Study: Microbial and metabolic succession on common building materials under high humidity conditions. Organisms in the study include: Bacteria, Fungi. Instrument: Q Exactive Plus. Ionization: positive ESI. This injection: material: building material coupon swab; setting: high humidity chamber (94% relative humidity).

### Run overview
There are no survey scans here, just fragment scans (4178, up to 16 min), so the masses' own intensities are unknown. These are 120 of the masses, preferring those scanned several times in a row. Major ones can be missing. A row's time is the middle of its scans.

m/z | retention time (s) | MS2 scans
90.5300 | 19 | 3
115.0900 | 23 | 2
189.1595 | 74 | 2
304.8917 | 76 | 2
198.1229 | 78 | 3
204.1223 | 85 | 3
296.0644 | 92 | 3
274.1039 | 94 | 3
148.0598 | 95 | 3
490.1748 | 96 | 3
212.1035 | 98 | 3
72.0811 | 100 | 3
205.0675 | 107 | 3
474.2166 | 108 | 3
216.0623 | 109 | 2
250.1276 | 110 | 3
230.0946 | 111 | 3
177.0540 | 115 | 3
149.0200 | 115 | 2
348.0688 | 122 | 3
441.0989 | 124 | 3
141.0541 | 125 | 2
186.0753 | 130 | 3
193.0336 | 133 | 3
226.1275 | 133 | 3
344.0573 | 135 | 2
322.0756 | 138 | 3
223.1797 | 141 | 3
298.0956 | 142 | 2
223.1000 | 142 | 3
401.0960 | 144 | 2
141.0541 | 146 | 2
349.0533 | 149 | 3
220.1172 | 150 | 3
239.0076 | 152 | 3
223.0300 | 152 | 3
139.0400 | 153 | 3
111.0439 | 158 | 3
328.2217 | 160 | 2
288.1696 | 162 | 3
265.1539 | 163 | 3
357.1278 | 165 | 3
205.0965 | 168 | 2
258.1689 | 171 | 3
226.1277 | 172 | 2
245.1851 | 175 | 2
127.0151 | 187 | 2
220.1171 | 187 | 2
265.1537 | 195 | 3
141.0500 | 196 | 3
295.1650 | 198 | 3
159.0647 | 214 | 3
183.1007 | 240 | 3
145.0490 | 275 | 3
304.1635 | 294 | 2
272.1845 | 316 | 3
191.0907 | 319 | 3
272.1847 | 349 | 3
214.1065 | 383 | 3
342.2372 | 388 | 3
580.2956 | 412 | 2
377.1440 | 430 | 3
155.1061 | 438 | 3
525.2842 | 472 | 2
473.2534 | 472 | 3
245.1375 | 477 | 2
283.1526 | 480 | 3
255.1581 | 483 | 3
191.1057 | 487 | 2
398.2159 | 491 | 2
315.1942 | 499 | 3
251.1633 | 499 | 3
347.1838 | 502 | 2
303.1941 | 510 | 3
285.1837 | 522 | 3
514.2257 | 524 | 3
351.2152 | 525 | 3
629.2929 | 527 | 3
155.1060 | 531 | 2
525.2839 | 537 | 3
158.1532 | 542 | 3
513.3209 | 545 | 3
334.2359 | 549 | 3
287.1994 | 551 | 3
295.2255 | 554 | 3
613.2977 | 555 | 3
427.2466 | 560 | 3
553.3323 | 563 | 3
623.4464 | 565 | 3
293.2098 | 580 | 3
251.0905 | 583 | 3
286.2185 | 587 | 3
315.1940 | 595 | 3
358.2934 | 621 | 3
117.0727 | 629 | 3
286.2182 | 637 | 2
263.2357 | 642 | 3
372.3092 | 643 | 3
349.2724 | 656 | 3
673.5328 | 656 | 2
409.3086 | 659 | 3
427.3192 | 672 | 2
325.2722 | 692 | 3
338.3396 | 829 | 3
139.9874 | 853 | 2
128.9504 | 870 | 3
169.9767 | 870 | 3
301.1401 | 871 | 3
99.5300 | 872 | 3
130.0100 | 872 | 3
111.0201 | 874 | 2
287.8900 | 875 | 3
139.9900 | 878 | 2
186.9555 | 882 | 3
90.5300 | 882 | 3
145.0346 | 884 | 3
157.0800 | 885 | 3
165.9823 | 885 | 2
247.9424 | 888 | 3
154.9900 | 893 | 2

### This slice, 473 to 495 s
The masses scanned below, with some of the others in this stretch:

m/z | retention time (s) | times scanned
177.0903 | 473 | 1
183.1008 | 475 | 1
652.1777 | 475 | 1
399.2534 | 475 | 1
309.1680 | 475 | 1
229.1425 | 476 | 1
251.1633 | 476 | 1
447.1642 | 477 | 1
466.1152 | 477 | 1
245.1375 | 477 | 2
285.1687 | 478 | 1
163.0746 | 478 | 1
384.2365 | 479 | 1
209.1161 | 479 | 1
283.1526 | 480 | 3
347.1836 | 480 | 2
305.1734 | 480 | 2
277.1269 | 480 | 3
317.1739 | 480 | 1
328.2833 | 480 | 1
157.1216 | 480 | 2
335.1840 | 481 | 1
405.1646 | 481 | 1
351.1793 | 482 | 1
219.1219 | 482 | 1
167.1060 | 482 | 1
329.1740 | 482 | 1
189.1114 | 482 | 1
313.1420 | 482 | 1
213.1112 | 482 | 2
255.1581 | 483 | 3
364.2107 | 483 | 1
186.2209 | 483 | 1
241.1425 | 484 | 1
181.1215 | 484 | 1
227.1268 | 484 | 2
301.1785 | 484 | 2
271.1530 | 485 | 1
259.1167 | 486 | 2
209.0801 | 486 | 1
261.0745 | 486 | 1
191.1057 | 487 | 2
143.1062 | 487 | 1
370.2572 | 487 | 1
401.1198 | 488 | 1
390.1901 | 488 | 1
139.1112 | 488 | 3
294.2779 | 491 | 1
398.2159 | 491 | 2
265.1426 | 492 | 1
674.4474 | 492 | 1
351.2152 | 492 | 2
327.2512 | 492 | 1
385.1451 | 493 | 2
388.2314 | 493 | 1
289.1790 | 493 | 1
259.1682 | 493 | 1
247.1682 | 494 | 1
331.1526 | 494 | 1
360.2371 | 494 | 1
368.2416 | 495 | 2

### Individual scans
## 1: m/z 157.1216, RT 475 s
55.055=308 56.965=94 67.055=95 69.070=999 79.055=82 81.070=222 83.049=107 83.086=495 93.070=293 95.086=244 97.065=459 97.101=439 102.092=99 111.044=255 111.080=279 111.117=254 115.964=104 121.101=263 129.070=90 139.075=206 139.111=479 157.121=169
Fragments: 139.111 C9H15O+, 97.101 C7H13+, 97.065 C6H9O+, 83.086 C6H11+, 69.070 C5H9+, 55.055 C4H7+. C9H17O2+; most likely C9H16O2 as [M+H]+. No structure assigned. Estimated probability 0.95. Class: Lactones.
Structure candidates for C9H16O2 [M+H]+, most likely first:
  0.05 Delta-nonalactone, CCCCC1CCCC(=O)O1
  0.04 5-butan-2-yl-3-methyloxolan-2-one, CCC(C)C1CC(C)C(=O)O1
  0.04 3-methyl-6-propyloxan-2-one, CCCC1CCC(C)C(=O)O1
  0.04 7-ethyl-3-methyloxepan-2-one, CCC1CCCC(C)C(=O)O1
  0.83 other

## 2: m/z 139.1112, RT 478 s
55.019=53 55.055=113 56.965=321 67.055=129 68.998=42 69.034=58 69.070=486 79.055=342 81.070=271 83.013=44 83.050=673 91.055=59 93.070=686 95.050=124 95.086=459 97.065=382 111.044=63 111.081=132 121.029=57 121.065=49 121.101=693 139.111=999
Composition C9H15O+; not identified further. Estimated probability 1.00.

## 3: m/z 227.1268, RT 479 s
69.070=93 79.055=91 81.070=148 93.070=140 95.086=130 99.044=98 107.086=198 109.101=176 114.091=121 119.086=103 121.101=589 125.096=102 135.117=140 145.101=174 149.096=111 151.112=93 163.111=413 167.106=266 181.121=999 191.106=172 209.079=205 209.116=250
Assigned ions: 181.121 C11H17O2+, 163.111 C11H15O+, 121.101 C9H13+. C12H19O4+; most likely C12H18O4 as [M+H]+. No structure assigned. Estimated probability 0.93.

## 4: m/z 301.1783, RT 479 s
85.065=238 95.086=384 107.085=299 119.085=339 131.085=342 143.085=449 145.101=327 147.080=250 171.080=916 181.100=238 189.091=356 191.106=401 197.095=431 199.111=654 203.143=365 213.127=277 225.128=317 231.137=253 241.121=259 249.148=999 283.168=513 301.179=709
Assigned product ions: 283.168 C19H23O2+, 249.148 C15H21O3+, 199.111 C14H15O+, 197.095 C14H13O+, 171.080 C12H11O+, 143.085 C11H11+. Composition C19H25O3+; not identified further. Estimated probability 1.00.

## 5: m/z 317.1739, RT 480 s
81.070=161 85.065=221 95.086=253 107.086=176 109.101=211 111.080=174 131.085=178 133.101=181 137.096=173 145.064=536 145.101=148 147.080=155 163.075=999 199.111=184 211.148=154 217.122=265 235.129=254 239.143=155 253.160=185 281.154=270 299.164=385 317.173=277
Assigned product ions: 299.164 C19H23O3+, 163.075 C10H11O2+, 145.064 C10H9O+. Composition C19H25O4+; not identified further. Estimated probability 0.97.

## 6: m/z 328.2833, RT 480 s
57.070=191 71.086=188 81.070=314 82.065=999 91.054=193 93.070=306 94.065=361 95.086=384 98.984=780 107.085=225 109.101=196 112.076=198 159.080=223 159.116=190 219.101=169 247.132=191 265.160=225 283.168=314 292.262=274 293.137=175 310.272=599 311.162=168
Fragment formulas: 292.262 C19H34NO+, 95.086 C7H11+, 94.065 C6H8N+, 93.070 C7H9+, 82.065 C5H8N+, 81.070 C6H9+. C19H38NO3+; most likely C19H37NO3 as [M+H]+. No structure assigned. Estimated probability 0.85.

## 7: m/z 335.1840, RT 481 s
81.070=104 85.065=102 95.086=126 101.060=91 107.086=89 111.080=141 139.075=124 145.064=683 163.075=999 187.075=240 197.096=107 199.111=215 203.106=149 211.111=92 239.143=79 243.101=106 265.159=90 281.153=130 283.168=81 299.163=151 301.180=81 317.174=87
Composition C19H27O5+; not identified further. Estimated probability 0.99.

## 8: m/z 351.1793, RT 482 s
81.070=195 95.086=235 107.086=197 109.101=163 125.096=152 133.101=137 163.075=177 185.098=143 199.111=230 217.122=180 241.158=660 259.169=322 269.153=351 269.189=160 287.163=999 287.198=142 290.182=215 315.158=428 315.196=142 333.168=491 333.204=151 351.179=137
C19H27O6+; most likely C19H26O6 as [M+H]+. No structure assigned. Estimated probability 0.94.

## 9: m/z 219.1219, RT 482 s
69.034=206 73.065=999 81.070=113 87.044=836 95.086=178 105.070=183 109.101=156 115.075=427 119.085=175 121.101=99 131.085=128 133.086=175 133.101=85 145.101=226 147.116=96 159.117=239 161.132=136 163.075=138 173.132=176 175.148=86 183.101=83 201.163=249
Fragments: 115.075 C6H11O2+, 105.070 C8H9+, 95.086 C7H11+, 87.044 C4H7O2+, 73.065 C4H9O+, 69.034 C4H5O+. C10H19O5+; most likely C10H18O5 as [M+H]+. No structure assigned. Estimated probability 0.97.
Structure candidates for C10H18O5 [M+H]+, most likely first:
  0.15 3-(3-hydroxyhexanoyloxy)butanoic acid, CCCC(O)CC(=O)OC(C)CC(=O)O
  0.03 3-(3-hydroxybutanoyloxy)hexanoic acid, CCCC(CC(=O)O)OC(=O)CC(C)O
  0.82 other

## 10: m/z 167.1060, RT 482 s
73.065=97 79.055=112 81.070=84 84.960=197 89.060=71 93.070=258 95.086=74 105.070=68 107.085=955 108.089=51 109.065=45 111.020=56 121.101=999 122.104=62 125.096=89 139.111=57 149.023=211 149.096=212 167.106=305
Fragments: 121.101 C9H13+, 107.085 C8H11+, 93.070 C7H9+. Composition C10H15O2+; not identified further. Estimated probability 1.00.

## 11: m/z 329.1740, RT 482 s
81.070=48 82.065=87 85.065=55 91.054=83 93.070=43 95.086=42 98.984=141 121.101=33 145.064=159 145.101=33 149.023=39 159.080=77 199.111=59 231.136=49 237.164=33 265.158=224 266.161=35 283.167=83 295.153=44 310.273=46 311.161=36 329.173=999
Assigned product ions: 265.158 C19H21O+, 199.111 C14H15O+, 159.080 C11H11O+, 145.064 C10H9O+, 91.054 C7H7+, 85.065 C5H9O+. Composition C20H25O4+; not identified further. Estimated probability 1.00.

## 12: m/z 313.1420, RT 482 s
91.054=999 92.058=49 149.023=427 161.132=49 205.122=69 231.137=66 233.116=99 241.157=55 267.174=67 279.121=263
Fragments: 233.116 C14H17O3+, 205.122 C13H17O2+, 161.132 C12H17+, 149.023 C8H5O3+, 91.054 C7H7+. Likely Benzyl butyl phthalate, CCCCOC(=O)c1ccccc1C(=O)OCc1ccccc1 or a close isomer (C19H20O4, [M+H]+). Estimated probability 0.78.

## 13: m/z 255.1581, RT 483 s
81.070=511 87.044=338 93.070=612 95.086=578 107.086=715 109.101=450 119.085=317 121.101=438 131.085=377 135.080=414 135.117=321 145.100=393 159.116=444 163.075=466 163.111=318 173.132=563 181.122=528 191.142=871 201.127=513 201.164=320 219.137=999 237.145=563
Fragment formulas: 219.137 C14H19O2+, 191.142 C13H19O+, 107.086 C8H11+. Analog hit: Dihydroartemisinin | CC1CCC2C(C)C(O)OC3OC4(C)CCC1C32OO4 | [M+H-H2O]+ | delta -12.0000 | -C. Ion formula C14H23O4+. The formula is firmer than the structure.

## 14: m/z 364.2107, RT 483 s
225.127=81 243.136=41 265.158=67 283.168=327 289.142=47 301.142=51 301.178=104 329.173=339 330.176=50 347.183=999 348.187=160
Fragments: 347.183 C20H27O5+, 329.173 C20H25O4+, 301.178 C19H25O3+, 301.142 C18H21O4+, 283.168 C19H23O2+, 265.158 C19H21O+. C20H30NO5+; most likely C20H26O5 as [M+NH4]+. No structure assigned. Estimated probability 0.99.

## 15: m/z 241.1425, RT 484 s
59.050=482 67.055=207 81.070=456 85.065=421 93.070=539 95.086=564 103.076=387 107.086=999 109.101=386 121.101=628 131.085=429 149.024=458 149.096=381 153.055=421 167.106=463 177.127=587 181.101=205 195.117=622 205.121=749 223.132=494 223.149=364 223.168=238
Fragment formulas: 205.121 C13H17O2+, 177.127 C12H17O+, 121.101 C9H13+, 107.086 C8H11+, 95.086 C7H11+, 93.070 C7H9+. C13H21O4+; most likely C13H20O4 as [M+H]+. No structure assigned. Estimated probability 0.89.

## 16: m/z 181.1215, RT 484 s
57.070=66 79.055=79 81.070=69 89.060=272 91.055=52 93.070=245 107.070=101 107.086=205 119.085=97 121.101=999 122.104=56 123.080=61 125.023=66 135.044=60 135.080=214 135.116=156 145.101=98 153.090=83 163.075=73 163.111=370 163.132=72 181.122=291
Peaks explained: 163.111 C11H15O+, 121.101 C9H13+. Composition C11H17O2+; not identified further. Estimated probability 1.00.

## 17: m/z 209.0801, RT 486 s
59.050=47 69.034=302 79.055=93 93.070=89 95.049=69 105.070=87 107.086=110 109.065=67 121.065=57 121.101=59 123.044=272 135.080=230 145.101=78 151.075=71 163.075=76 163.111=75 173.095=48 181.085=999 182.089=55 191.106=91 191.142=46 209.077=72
Peaks explained: 181.085 C10H13O3+, 123.044 C7H7O2+, 69.034 C4H5O+. Composition C11H13O4+; not identified further. Estimated probability 1.00.

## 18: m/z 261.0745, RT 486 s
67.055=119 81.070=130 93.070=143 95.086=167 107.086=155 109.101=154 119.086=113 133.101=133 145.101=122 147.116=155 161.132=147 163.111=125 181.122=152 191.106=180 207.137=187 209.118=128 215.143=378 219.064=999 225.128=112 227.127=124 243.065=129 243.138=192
Neutral losses: H2O to 243.065, C2H2O to 219.064. Peaks explained: 219.064 C12H11O4+, 93.070 C7H9+, 81.070 C6H9+. Best ion formula, uncertain: C14H13O5+.

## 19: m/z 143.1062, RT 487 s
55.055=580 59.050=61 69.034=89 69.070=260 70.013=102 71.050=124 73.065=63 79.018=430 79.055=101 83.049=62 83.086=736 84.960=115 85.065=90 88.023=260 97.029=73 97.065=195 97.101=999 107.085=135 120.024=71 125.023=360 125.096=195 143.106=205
Peaks explained: 97.101 C7H13+, 83.086 C6H11+, 55.055 C4H7+. C8H15O2+; most likely C8H14O2 as [M+H]+. No structure assigned. Estimated probability 0.82.

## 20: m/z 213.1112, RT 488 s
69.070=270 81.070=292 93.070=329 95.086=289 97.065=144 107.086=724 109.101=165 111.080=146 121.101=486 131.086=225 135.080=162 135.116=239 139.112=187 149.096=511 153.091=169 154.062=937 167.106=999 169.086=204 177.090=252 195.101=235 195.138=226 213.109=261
Fragment formulas: 167.106 C10H15O2+, 149.096 C10H13O+, 107.086 C8H11+. C11H17O4+; most likely C11H16O4 as [M+H]+. No structure assigned. Estimated probability 0.86.

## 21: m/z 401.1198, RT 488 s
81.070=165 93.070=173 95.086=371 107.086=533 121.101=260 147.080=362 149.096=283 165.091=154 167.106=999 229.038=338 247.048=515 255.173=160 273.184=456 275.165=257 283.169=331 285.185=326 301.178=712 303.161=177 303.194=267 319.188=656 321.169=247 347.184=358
Fragments with one fitting formula: 149.096 C10H13O+, 121.101 C9H13+, 107.086 C8H11+, 95.086 C7H11+, 93.070 C7H9+.

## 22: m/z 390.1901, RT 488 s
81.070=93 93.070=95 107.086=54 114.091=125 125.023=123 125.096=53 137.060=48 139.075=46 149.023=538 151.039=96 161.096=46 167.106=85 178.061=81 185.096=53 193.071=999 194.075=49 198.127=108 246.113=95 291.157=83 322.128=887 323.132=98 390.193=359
Neutral losses: C5H8 to 322.128. Fragments: 322.128 C17H16N5O2+, 193.071 C8H9N4O2+. Likely Roquefortine C, C=CC(C)(C)C12CC3C(O)=NC(=Cc4cnc[nH]4)C(=O)N3C1Nc1ccccc12 (C22H23N5O2, [M+H]+). Estimated probability 0.82.
Structure candidates for C22H23N5O2 [M+H]+, most likely first:
  0.82 Roquefortine C, C=CC(C)(C)C12CC3C(O)=NC(=Cc4cnc[nH]4)C(=O)N3C1Nc1ccccc12
  0.18 other

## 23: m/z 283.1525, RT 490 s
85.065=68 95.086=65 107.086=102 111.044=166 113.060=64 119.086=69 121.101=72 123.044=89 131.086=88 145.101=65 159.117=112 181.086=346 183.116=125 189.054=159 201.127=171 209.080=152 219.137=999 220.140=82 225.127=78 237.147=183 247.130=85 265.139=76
Assigned product ions: 219.137 C14H19O2+, 209.080 C11H13O4+, 201.127 C14H17O+, 183.116 C14H15+, 181.086 C10H13O3+, 111.044 C6H7O2+. C15H23O5+; most likely C15H22O5 as [M+H]+. No structure assigned. Estimated probability 0.91.

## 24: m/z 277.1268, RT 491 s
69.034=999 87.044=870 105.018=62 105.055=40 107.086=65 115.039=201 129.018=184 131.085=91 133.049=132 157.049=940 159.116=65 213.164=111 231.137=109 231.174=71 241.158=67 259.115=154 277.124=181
Assigned product ions: 157.049 C7H9O4+, 87.044 C4H7O2+, 69.034 C4H5O+. Likely Triethyl citrate, CCOC(=O)CC(O)(CC(=O)OCC)C(=O)OCC (C12H20O7, [M+H]+). Estimated probability 0.79. Class: Carboxylic acids and derivatives.
Structure candidates for C12H20O7 [M+H]+, most likely first:
  0.79 Triethyl citrate, CCOC(=O)CC(O)(CC(=O)OCC)C(=O)OCC
  0.06 3R-[3R-(3R-Hydroxybutyryloxy)-butyryloxy)buteric acid, CC(O)CC(=O)OC(C)CC(=O)OC(C)CC(=O)O
  0.15 other

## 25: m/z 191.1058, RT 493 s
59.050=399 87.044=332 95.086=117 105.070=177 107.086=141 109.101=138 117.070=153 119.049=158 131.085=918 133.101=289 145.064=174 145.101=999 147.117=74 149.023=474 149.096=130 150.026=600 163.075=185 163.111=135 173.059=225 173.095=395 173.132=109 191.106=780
Peaks explained: 145.101 C11H13+, 131.085 C10H11+, 59.050 C3H7O+. Composition C12H15O2+; not identified further. Estimated probability 0.98.

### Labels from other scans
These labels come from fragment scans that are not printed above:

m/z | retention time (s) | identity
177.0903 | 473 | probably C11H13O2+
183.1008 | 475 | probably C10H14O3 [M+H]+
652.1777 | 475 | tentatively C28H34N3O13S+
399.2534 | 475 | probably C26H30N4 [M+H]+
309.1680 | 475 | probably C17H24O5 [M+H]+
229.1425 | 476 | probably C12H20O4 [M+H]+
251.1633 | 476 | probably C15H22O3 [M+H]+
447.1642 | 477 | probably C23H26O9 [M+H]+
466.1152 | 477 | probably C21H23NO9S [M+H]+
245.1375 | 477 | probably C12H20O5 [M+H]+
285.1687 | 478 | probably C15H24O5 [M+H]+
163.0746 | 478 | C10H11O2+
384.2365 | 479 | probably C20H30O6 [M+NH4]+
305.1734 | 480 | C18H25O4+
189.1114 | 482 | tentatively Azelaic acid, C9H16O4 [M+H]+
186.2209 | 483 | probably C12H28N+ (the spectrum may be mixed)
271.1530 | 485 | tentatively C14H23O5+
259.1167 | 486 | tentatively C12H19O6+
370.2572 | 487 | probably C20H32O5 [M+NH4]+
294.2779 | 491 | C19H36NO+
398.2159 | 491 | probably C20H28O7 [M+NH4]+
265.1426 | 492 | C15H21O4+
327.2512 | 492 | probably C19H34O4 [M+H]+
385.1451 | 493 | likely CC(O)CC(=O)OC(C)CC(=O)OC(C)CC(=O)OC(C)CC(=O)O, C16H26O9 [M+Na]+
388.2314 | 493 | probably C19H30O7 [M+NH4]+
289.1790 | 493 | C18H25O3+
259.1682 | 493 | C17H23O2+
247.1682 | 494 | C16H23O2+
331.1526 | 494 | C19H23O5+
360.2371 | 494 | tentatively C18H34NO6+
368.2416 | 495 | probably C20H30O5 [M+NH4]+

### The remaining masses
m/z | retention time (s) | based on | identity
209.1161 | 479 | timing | probably [M+H-2H2O]+ of the molecule that gives 245.1375 (C12H20O5)
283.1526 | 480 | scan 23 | probably C15H22O5 [M+H]+
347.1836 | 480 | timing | probably [M+H]+ of the molecule that gives 364.2107 (C20H26O5)
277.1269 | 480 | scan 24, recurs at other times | likely Triethyl citrate, C12H20O7 [M+H]+, usually a lab contaminant (perhaps background, or a peak's tail)
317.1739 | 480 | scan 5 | C19H25O4+
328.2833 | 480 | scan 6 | probably C19H37NO3 [M+H]+
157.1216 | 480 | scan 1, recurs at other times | probably C9H16O2 [M+H]+ (perhaps background, or a peak's tail)
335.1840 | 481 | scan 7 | C19H27O5+
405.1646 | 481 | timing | probably [M+K]+ of the molecule that gives 384.2365 (C20H30O6)
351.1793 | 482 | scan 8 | probably C19H26O6 [M+H]+
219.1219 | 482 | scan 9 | probably C10H18O5 [M+H]+
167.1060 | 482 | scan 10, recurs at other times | C10H15O2+ (perhaps background, or a peak's tail)
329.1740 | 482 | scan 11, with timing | probably [M+H-H2O]+ of the molecule that gives 364.2107 (C20H26O5)
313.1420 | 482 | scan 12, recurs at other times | likely Benzyl butyl phthalate or an isomer, C19H20O4 [M+H]+, usually a lab contaminant (perhaps background, or a peak's tail)
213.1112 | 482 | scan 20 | probably C11H16O4 [M+H]+
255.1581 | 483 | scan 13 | C14H23O4+
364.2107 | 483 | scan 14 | probably C20H26O5 [M+NH4]+
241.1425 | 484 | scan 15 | probably C13H20O4 [M+H]+
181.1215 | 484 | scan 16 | C11H17O2+
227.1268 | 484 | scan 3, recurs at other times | probably C12H18O4 [M+H]+ (perhaps background, or a peak's tail)
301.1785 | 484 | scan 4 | C19H25O3+
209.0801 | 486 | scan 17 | C11H13O4+
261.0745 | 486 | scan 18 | tentatively C14H13O5+
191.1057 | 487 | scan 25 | C12H15O2+
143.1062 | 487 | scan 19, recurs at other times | probably C8H14O2 [M+H]+ (perhaps background, or a peak's tail)
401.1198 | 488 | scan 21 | unknown
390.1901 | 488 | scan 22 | likely Roquefortine C, C22H23N5O2 [M+H]+
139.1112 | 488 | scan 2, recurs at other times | C9H15O+ (perhaps background, or a peak's tail)
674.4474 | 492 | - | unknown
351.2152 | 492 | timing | probably [M+H]+ of the molecule that gives 368.2416 (C20H30O5)

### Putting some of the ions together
- At 477 s, 2 masses probably come from one molecule, C12H20O5: 245.1375 [M+H]+ and 209.1161 [M+H-2H2O]+.
- At 479 s, 2 masses probably come from one molecule, C20H30O6: 384.2365 [M+NH4]+ and 405.1646 [M+K]+.
- At 483 s, 3 masses probably come from one molecule, C20H26O5: 364.2107 [M+NH4]+, 347.1836 [M+H]+ and 329.1740 [M+H-H2O]+.
- At 495 s, 2 masses probably come from one molecule, C20H30O5: 368.2416 [M+NH4]+ and 351.2152 [M+H]+.